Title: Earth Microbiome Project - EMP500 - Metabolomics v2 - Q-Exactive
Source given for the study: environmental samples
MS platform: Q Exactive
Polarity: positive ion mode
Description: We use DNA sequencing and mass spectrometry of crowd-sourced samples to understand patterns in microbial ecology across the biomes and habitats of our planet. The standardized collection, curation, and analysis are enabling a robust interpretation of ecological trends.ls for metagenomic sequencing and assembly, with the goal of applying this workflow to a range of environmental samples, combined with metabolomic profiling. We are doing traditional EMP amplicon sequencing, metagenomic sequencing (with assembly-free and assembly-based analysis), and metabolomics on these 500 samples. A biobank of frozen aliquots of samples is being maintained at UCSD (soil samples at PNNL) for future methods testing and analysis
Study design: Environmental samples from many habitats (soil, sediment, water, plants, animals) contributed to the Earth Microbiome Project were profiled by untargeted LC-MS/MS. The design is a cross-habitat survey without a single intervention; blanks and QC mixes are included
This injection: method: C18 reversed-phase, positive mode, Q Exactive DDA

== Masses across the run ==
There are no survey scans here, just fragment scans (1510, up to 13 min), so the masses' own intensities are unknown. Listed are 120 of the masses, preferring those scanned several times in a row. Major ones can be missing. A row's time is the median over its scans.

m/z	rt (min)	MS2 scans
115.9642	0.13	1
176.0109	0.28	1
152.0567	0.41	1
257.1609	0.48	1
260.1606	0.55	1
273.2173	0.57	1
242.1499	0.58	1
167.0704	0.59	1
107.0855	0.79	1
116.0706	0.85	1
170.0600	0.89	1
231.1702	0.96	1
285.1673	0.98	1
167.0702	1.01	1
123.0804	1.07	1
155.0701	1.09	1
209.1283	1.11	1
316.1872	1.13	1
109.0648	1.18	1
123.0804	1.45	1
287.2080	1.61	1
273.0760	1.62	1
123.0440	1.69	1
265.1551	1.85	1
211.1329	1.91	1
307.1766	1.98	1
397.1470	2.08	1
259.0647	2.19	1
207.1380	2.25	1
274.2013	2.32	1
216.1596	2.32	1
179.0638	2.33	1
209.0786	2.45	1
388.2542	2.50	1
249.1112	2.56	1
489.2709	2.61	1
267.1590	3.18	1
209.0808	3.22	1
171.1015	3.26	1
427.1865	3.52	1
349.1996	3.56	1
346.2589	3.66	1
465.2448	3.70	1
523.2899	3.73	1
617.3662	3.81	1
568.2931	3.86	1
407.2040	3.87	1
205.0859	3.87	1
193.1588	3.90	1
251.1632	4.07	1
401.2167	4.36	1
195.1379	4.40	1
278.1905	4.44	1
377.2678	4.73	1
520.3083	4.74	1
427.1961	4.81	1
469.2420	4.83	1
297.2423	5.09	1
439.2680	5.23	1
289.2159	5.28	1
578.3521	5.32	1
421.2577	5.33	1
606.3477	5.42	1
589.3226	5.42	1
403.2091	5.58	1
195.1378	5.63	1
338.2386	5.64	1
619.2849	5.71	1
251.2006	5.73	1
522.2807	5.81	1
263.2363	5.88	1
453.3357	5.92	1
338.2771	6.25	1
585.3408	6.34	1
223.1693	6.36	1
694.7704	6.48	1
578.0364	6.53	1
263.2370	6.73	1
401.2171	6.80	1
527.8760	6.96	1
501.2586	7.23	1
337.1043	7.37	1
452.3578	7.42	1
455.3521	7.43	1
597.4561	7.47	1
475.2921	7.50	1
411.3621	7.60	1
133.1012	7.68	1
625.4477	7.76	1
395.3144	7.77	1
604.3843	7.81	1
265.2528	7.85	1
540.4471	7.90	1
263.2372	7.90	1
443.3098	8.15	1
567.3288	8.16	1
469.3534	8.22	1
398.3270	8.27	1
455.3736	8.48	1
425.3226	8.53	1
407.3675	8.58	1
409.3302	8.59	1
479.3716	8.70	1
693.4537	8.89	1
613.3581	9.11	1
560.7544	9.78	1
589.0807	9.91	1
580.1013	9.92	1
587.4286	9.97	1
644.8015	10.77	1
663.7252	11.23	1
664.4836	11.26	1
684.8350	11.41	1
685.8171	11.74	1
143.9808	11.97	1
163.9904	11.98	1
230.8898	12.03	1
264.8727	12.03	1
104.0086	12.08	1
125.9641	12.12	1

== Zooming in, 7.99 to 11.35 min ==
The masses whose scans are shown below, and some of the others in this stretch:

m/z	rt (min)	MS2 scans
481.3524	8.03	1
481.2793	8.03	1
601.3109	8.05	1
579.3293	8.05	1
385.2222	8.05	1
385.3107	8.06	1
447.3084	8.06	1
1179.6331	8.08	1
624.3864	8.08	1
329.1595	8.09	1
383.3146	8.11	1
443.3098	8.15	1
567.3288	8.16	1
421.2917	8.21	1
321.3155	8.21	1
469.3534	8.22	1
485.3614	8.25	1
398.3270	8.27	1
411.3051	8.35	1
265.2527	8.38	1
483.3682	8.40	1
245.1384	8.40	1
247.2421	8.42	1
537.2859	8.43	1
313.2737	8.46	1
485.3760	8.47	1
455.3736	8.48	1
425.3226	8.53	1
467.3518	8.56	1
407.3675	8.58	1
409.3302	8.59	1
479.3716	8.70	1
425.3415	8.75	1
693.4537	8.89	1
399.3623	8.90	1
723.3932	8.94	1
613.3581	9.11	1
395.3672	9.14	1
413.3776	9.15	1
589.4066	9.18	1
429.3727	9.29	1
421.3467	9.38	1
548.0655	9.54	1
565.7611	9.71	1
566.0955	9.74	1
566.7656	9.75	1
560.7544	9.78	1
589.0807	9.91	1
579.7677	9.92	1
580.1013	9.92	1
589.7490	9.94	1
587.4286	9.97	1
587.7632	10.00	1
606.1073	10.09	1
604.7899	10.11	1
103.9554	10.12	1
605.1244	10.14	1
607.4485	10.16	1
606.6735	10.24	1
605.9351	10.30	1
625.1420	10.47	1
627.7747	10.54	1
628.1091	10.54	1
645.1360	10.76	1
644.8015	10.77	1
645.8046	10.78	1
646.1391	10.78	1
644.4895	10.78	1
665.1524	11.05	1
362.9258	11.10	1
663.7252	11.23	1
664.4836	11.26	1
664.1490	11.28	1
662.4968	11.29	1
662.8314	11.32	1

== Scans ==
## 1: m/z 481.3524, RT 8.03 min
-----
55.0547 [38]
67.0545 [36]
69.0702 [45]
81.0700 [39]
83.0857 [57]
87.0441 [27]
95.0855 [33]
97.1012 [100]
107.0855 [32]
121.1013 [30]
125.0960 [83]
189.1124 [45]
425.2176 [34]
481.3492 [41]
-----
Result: Ion formula probably C28H49O6+.
Peaks: 55.0547 C4H7+ | 67.0545 C5H7+ | 69.0702 C5H9+ | 81.0700 C6H9+ | 83.0857 C6H11+ | 87.0441 C4H7O2+ | 95.0855 C7H11+ | 97.1012 C7H13+ | 107.0855 C8H11+ | 121.1013 C9H13+ | 125.0960 C8H13O+ | 189.1124 C9H17O4+ | 481.3492 C28H49O6+ (precursor)

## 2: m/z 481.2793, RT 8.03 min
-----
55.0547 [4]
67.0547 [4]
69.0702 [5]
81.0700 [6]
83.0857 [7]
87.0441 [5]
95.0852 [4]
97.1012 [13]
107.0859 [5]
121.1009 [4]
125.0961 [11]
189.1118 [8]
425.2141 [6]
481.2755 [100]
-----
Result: Ion formula probably C24H42NaO8+. This ion alone may not settle the call.
Peaks: 55.0547 C4H7+ | 67.0547 C5H7+ | 69.0702 C5H9+ | 81.0700 C6H9+ | 83.0857 C6H11+ | 87.0441 C4H7O2+ | 95.0852 C7H11+ | 97.1012 C7H13+ | 107.0859 C8H11+ | 121.1009 C9H13+ | 125.0961 C8H13O+ | 189.1118 C9H17O4+ | 425.2141 C20H34NaO8+ loss of C4H8 | 481.2755 C24H42NaO8+ (precursor)

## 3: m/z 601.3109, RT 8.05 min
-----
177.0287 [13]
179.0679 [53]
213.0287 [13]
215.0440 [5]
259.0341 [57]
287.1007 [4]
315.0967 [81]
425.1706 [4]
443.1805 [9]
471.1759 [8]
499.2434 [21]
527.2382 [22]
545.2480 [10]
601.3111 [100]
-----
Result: Ion C28H51NaO10P+, likely [M+Na]+ of C28H51O10P; structure open.
Peaks: 177.0287 C4H11NaO4P+ | 179.0679 C8H12NaO3+ | 213.0287 C7H11NaO4P+ | 215.0440 C7H13NaO4P+ | 259.0341 C8H13NaO6P+ | 315.0967 C12H21NaO6P+ | 425.1706 C19H31NaO7P+ | 443.1805 C19H33NaO8P+ | 471.1759 C20H33NaO9P+ | 499.2434 C23H41NaO8P+ | 527.2382 C24H41NaO9P+ loss of C4H10O | 545.2480 C24H43NaO10P+ loss of C4H8 | 601.3111 C28H51NaO10P+ (precursor)

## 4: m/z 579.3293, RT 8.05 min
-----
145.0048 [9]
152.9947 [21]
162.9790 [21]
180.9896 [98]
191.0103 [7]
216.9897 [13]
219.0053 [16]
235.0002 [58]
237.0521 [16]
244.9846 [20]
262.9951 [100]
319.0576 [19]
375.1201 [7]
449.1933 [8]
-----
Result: Elutes with scan 3, and the two masses fit one molecule, C28H51O10P, as [M+Na]+ there and [M+H]+ here. So this ion is probably C28H52O10P+.
Peaks: 145.0048 C5H6O3P+ | 152.9947 C3H6O5P+ | 162.9790 C4H4O5P+ | 180.9896 C4H6O6P+ | 191.0103 C6H8O5P+ | 216.9897 C7H6O6P+ | 219.0053 C7H8O6P+ | 235.0002 C7H8O7P+ | 237.0521 C8H14O6P+ | 244.9846 C8H6O7P+ | 262.9951 C8H8O8P+ | 449.1933 C20H34O9P+
Ranked candidates for C28H51O10P [M+H]+: CCCCOC(=O)CC(C(=O)OCCCC)P(=O)(OCCCC)C(CC(=O)OCCCC)C(=O)OCCCC (in silico) 0.18 | none of these 0.82

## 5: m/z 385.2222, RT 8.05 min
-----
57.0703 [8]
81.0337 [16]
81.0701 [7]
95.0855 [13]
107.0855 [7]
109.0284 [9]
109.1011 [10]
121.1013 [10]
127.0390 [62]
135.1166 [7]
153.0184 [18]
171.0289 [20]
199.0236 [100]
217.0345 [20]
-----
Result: Ion C20H33O7+, likely [M+H]+ of C20H32O7; structure open.
Peaks: 57.0703 C4H9+ | 81.0337 C5H5O+ | 81.0701 C6H9+ | 95.0855 C7H11+ | 107.0855 C8H11+ | 109.0284 C6H5O2+ | 109.1011 C8H13+ | 121.1013 C9H13+ | 127.0390 C6H7O3+ | 135.1166 C10H15+ | 153.0184 C7H5O4+ | 171.0289 C7H7O5+ | 199.0236 C8H7O6+ | 217.0345 C8H9O7+

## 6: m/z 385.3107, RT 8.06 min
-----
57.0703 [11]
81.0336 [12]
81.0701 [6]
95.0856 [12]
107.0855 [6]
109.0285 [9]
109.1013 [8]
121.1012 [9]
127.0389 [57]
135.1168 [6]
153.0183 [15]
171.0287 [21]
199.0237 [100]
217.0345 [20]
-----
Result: Ion formula probably C26H41O2+. This scan alone may not settle the call. Some main peaks are unassigned, so the spectrum may be mixed.

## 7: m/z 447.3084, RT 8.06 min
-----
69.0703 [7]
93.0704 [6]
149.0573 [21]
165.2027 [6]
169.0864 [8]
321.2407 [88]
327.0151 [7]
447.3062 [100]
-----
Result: Ion formula probably C25H44NaO5+.
Peaks: 69.0703 C5H9+ | 93.0704 C7H9+ | 149.0573 C7H10NaO2+ | 169.0864 C9H13O3+ | 321.2407 C18H34NaO3+ | 447.3062 C25H44NaO5+ (precursor)

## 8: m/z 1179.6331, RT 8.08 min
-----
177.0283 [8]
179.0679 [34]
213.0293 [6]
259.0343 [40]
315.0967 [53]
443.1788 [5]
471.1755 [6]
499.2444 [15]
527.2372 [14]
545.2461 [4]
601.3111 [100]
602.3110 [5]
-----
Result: Appears at about the same time as scan 3, and the two masses fit one molecule, C28H51O10P, as [M+Na]+ there and [2M+Na]+ here. So this ion is probably C56H102NaO20P2+.
Peaks: 177.0283 C4H11NaO4P+ | 179.0679 C8H12NaO3+ | 213.0293 C7H11NaO4P+ | 259.0343 C8H13NaO6P+ | 315.0967 C12H21NaO6P+ | 443.1788 C35H23+

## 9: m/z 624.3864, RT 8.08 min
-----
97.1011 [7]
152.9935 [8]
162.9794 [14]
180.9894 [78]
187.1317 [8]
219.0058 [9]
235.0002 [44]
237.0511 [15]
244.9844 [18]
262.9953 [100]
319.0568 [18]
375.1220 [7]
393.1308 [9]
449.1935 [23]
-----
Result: Fragments with one fitting formula: 97.1011 C7H13+. Formula: undetermined. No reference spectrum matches.

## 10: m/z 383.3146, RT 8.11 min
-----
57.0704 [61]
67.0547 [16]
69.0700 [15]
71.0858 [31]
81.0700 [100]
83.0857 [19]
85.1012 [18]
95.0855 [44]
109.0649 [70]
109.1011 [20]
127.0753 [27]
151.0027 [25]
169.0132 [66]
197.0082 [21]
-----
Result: Ion formula probably C23H43O4+.
Peaks: 57.0704 C4H9+ | 67.0547 C5H7+ | 69.0700 C5H9+ | 71.0858 C5H11+ | 81.0700 C6H9+ | 83.0857 C6H11+ | 85.1012 C6H13+ | 95.0855 C7H11+ | 109.0649 C7H9O+ | 109.1011 C8H13+ | 127.0753 C7H11O2+

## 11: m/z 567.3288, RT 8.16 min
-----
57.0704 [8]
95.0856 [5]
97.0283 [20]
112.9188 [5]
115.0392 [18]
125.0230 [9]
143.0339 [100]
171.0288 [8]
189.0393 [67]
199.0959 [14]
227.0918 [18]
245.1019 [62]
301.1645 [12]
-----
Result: Fragments with one fitting formula: 171.0288 C7H7O5+, 143.0339 C6H7O4+, 125.0230 C6H5O3+, 115.0392 C5H7O3+, 97.0283 C5H5O2+, 57.0704 C4H9+. Tentative formulas, best first: C27H52O10P+ 0.49; C32H48NaO7+ 0.37. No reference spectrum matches.

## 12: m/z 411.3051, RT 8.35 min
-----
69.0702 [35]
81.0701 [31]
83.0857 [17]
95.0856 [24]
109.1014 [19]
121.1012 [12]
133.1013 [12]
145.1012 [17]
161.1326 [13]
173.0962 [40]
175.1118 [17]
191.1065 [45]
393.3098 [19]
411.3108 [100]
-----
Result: Fragments with one fitting formula: 161.1326 C12H17+, 145.1012 C11H13+, 133.1013 C10H13+, 121.1012 C9H13+, 109.1014 C8H13+, 95.0856 C7H11+, 83.0857 C6H11+, 81.0701 C6H9+, 69.0702 C5H9+. Formula: undetermined. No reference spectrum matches.

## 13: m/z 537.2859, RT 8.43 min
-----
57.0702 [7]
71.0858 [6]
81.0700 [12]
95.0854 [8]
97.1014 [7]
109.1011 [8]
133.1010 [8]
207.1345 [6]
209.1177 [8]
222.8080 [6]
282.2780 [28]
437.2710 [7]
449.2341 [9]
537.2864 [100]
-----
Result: Ion formula probably C33H37N4O3+. This scan alone may not settle the call.
Peaks: 57.0702 C4H9+ | 71.0858 C5H11+ | 81.0700 C6H9+ | 95.0854 C7H11+ | 97.1014 C7H13+ | 109.1011 C8H13+ | 133.1010 C10H13+ | 209.1177 C12H17O3+ | 449.2341 C29H29N4O+ loss of C4H8O2 | 537.2864 C33H37N4O3+ (precursor)

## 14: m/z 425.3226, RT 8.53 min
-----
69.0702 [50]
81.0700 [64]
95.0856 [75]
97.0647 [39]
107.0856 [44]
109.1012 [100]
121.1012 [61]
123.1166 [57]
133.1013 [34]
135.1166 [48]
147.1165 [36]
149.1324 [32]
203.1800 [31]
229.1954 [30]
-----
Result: Fragments with one fitting formula: 149.1324 C11H17+, 147.1165 C11H15+, 135.1166 C10H15+, 133.1013 C10H13+, 123.1166 C9H15+, 121.1012 C9H13+, 109.1012 C8H13+, 107.0856 C8H11+, 97.0647 C6H9O+, 95.0856 C7H11+, 81.0700 C6H9+, 69.0702 C5H9+. Formula: undetermined. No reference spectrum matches.

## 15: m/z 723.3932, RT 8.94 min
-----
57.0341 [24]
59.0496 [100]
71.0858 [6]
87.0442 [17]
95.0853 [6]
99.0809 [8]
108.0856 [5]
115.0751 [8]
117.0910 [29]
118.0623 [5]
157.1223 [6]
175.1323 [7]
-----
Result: Fragments with one fitting formula: 157.1223 C9H17O2+, 117.0910 C6H13O2+, 115.0751 C6H11O2+, 99.0809 C6H11O+, 95.0853 C7H11+, 87.0442 C4H7O2+, 71.0858 C5H11+, 59.0496 C3H7O+, 57.0341 C3H5O+. Tentative formulas, best first: C31H64O16P+ 0.23; C36H60NaO13+ 0.20; C38H59O13+ 0.15. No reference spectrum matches.

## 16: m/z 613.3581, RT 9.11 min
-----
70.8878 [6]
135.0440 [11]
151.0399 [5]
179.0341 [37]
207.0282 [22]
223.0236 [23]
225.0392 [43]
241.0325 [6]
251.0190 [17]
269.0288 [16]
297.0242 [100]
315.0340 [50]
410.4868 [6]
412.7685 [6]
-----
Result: Tentative formulas, best first: C32H53O11+ 0.85. Top candidate: [M+H]+ of C32H52O11. Assuming C32H53O11+: fragments: 315.0340 C12H11O10+, 297.0242 C12H9O9+, 269.0288 C11H9O8+, 251.0190 C11H7O7+, 225.0392 C10H9O6+, 223.0236 C10H7O6+, 207.0282 C10H7O5+, 179.0341 C9H7O4+, 151.0399 C8H7O3+, 135.0440 C8H7O2+. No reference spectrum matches.

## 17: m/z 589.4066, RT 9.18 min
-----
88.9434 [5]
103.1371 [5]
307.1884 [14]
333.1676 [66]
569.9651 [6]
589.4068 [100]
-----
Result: Tentative formulas, best first: C33H58NaO7+ 0.21. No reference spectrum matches.

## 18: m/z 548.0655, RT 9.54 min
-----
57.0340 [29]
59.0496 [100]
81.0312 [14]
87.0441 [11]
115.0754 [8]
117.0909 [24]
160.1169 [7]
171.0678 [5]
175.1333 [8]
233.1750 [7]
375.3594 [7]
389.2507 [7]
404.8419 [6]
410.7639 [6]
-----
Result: Fragments with one fitting formula: 117.0909 C6H13O2+, 115.0754 C6H11O2+, 87.0441 C4H7O2+, 59.0496 C3H7O+, 57.0340 C3H5O+. Formula: undetermined. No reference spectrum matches.

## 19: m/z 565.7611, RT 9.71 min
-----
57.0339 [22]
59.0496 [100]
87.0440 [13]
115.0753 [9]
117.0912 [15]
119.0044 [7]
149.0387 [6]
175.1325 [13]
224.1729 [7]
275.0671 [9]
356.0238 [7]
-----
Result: Fragments with one fitting formula: 117.0912 C6H13O2+, 115.0753 C6H11O2+, 87.0440 C4H7O2+, 59.0496 C3H7O+, 57.0339 C3H5O+. Formula: undetermined. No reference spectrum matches.

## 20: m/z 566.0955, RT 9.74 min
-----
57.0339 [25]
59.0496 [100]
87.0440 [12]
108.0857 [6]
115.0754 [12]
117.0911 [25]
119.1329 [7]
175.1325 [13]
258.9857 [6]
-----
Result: Fragments with one fitting formula: 117.0911 C6H13O2+, 115.0754 C6H11O2+, 87.0440 C4H7O2+, 59.0496 C3H7O+, 57.0339 C3H5O+. Tentative formulas, best first: C18H25NNaO18+ 0.18. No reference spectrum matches.

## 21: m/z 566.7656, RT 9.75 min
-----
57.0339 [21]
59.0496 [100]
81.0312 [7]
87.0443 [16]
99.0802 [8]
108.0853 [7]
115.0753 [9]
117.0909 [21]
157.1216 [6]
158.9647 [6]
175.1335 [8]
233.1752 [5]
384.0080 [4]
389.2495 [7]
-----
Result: Fragments with one fitting formula: 117.0909 C6H13O2+, 115.0753 C6H11O2+, 99.0802 C6H11O+, 87.0443 C4H7O2+, 59.0496 C3H7O+, 57.0339 C3H5O+. Formula: undetermined. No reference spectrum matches.

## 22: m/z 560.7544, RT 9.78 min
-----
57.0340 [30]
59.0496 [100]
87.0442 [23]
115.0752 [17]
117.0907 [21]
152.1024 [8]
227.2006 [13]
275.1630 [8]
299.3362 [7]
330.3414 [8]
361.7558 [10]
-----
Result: Fragments with one fitting formula: 117.0907 C6H13O2+, 115.0752 C6H11O2+, 87.0442 C4H7O2+, 59.0496 C3H7O+, 57.0340 C3H5O+. Formula: undetermined. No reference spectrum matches.

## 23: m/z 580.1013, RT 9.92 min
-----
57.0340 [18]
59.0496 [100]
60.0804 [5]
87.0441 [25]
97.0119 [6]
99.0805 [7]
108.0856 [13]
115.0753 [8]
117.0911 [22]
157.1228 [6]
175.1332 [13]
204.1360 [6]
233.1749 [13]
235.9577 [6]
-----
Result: Fragments with one fitting formula: 157.1228 C9H17O2+, 117.0911 C6H13O2+, 115.0753 C6H11O2+, 99.0805 C6H11O+, 87.0441 C4H7O2+, 60.0804 C3H10N+, 59.0496 C3H7O+, 57.0340 C3H5O+. Formula: undetermined. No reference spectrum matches.

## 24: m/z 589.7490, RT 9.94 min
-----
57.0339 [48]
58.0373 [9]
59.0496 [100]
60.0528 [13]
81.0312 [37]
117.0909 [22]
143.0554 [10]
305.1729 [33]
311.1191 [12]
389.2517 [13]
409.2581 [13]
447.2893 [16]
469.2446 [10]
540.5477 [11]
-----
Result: Fragments with one fitting formula: 117.0909 C6H13O2+, 59.0496 C3H7O+, 57.0339 C3H5O+. Formula: undetermined. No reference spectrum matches.

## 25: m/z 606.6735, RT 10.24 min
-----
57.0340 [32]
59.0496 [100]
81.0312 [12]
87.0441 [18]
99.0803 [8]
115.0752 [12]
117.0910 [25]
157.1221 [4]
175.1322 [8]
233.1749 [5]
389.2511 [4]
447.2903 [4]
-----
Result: Fragments with one fitting formula: 117.0910 C6H13O2+, 115.0752 C6H11O2+, 99.0803 C6H11O+, 87.0441 C4H7O2+, 59.0496 C3H7O+, 57.0340 C3H5O+. Formula: undetermined. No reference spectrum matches.

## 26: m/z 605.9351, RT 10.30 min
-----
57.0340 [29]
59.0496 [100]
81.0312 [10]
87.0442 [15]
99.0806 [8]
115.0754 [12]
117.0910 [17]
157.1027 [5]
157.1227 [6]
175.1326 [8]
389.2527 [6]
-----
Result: Fragments with one fitting formula: 157.1227 C9H17O2+, 117.0910 C6H13O2+, 115.0754 C6H11O2+, 99.0806 C6H11O+, 87.0442 C4H7O2+, 59.0496 C3H7O+, 57.0340 C3H5O+. Formula: undetermined. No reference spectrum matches.

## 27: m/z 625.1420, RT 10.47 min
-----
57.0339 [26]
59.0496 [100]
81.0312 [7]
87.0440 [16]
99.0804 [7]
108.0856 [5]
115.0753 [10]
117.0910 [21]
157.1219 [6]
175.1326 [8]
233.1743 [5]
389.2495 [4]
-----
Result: Fragments with one fitting formula: 157.1219 C9H17O2+, 117.0910 C6H13O2+, 115.0753 C6H11O2+, 99.0804 C6H11O+, 87.0440 C4H7O2+, 59.0496 C3H7O+, 57.0339 C3H5O+. Formula: undetermined. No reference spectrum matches.

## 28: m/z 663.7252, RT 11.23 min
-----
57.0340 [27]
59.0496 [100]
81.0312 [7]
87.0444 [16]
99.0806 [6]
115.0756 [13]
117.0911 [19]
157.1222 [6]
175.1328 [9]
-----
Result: Fragments with one fitting formula: 157.1222 C9H17O2+, 117.0911 C6H13O2+, 115.0756 C6H11O2+, 99.0806 C6H11O+, 87.0444 C4H7O2+, 59.0496 C3H7O+, 57.0340 C3H5O+. Formula: undetermined. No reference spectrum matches.

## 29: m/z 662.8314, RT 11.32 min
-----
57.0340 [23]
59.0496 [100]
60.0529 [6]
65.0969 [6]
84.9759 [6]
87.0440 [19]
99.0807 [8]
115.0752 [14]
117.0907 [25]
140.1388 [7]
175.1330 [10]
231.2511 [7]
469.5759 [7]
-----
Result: Fragments with one fitting formula: 117.0907 C6H13O2+, 115.0752 C6H11O2+, 99.0807 C6H11O+, 87.0440 C4H7O2+, 59.0496 C3H7O+, 57.0340 C3H5O+. Formula: undetermined. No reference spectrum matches.

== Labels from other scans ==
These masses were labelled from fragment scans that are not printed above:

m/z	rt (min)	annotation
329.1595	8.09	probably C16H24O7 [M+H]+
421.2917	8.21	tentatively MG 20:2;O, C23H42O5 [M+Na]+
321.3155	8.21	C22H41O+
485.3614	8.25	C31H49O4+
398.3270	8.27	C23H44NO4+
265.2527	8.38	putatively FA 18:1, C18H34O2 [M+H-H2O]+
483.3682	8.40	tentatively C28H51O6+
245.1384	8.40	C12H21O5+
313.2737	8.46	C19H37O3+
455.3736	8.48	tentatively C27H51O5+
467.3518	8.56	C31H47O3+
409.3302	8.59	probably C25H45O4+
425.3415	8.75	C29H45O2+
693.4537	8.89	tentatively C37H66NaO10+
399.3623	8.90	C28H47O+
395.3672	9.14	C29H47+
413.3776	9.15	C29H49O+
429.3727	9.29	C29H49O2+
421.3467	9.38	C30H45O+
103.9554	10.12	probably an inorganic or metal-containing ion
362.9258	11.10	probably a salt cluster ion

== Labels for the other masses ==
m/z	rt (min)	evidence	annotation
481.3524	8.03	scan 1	tentatively C28H49O6+
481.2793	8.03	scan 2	tentatively C24H42NaO8+
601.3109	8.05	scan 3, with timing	probably [M+Na]+ of the molecule that gives 579.3293 (C28H51O10P)
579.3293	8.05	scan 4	probably C28H51O10P [M+H]+
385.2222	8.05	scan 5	probably C20H32O7 [M+H]+
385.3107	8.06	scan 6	tentatively C26H41O2+ (the spectrum may be mixed)
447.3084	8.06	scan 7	tentatively C25H44NaO5+
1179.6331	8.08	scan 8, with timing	probably [2M+Na]+ of the molecule that gives 579.3293 (C28H51O10P)
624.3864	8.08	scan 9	unlabelled
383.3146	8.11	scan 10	tentatively C23H43O4+
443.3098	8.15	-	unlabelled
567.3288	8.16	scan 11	unlabelled
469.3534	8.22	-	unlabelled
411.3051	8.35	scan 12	unlabelled
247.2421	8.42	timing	probably [M+H-2H2O]+ of the molecule that gives 265.2527 (putatively FA 18:1)
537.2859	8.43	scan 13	tentatively C33H37N4O3+
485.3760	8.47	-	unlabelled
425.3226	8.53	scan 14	unlabelled
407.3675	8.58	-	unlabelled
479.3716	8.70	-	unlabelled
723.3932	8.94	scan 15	unlabelled
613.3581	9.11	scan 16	unlabelled
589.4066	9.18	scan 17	unlabelled
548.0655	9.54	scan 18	unlabelled
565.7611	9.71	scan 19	unlabelled
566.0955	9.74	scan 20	unlabelled
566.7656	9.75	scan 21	unlabelled
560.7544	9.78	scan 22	unlabelled
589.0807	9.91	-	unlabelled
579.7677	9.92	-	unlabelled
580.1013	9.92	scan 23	unlabelled
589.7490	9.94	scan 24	unlabelled
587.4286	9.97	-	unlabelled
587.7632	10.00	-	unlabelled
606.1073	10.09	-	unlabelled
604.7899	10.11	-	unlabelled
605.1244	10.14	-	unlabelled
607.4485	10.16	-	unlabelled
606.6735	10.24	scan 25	unlabelled
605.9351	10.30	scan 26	unlabelled
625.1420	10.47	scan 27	unlabelled
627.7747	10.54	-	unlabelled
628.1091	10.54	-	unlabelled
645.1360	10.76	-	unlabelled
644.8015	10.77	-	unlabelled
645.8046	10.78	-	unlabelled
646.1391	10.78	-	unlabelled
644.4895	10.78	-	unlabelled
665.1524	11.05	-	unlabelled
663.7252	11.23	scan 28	unlabelled
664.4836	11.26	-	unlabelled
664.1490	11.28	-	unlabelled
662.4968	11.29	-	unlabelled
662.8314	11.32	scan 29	unlabelled

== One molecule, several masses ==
- At 8.05 min, 3 masses probably come from one molecule, C28H51O10P: 579.3293 [M+H]+, 601.3109 [M+Na]+ and 1179.6331 [2M+Na]+.
- At 8.38 min, 2 masses probably come from one molecule, putatively FA 18:1 (C18H34O2): 265.2527 [M+H-H2O]+ and 247.2421 [M+H-2H2O]+.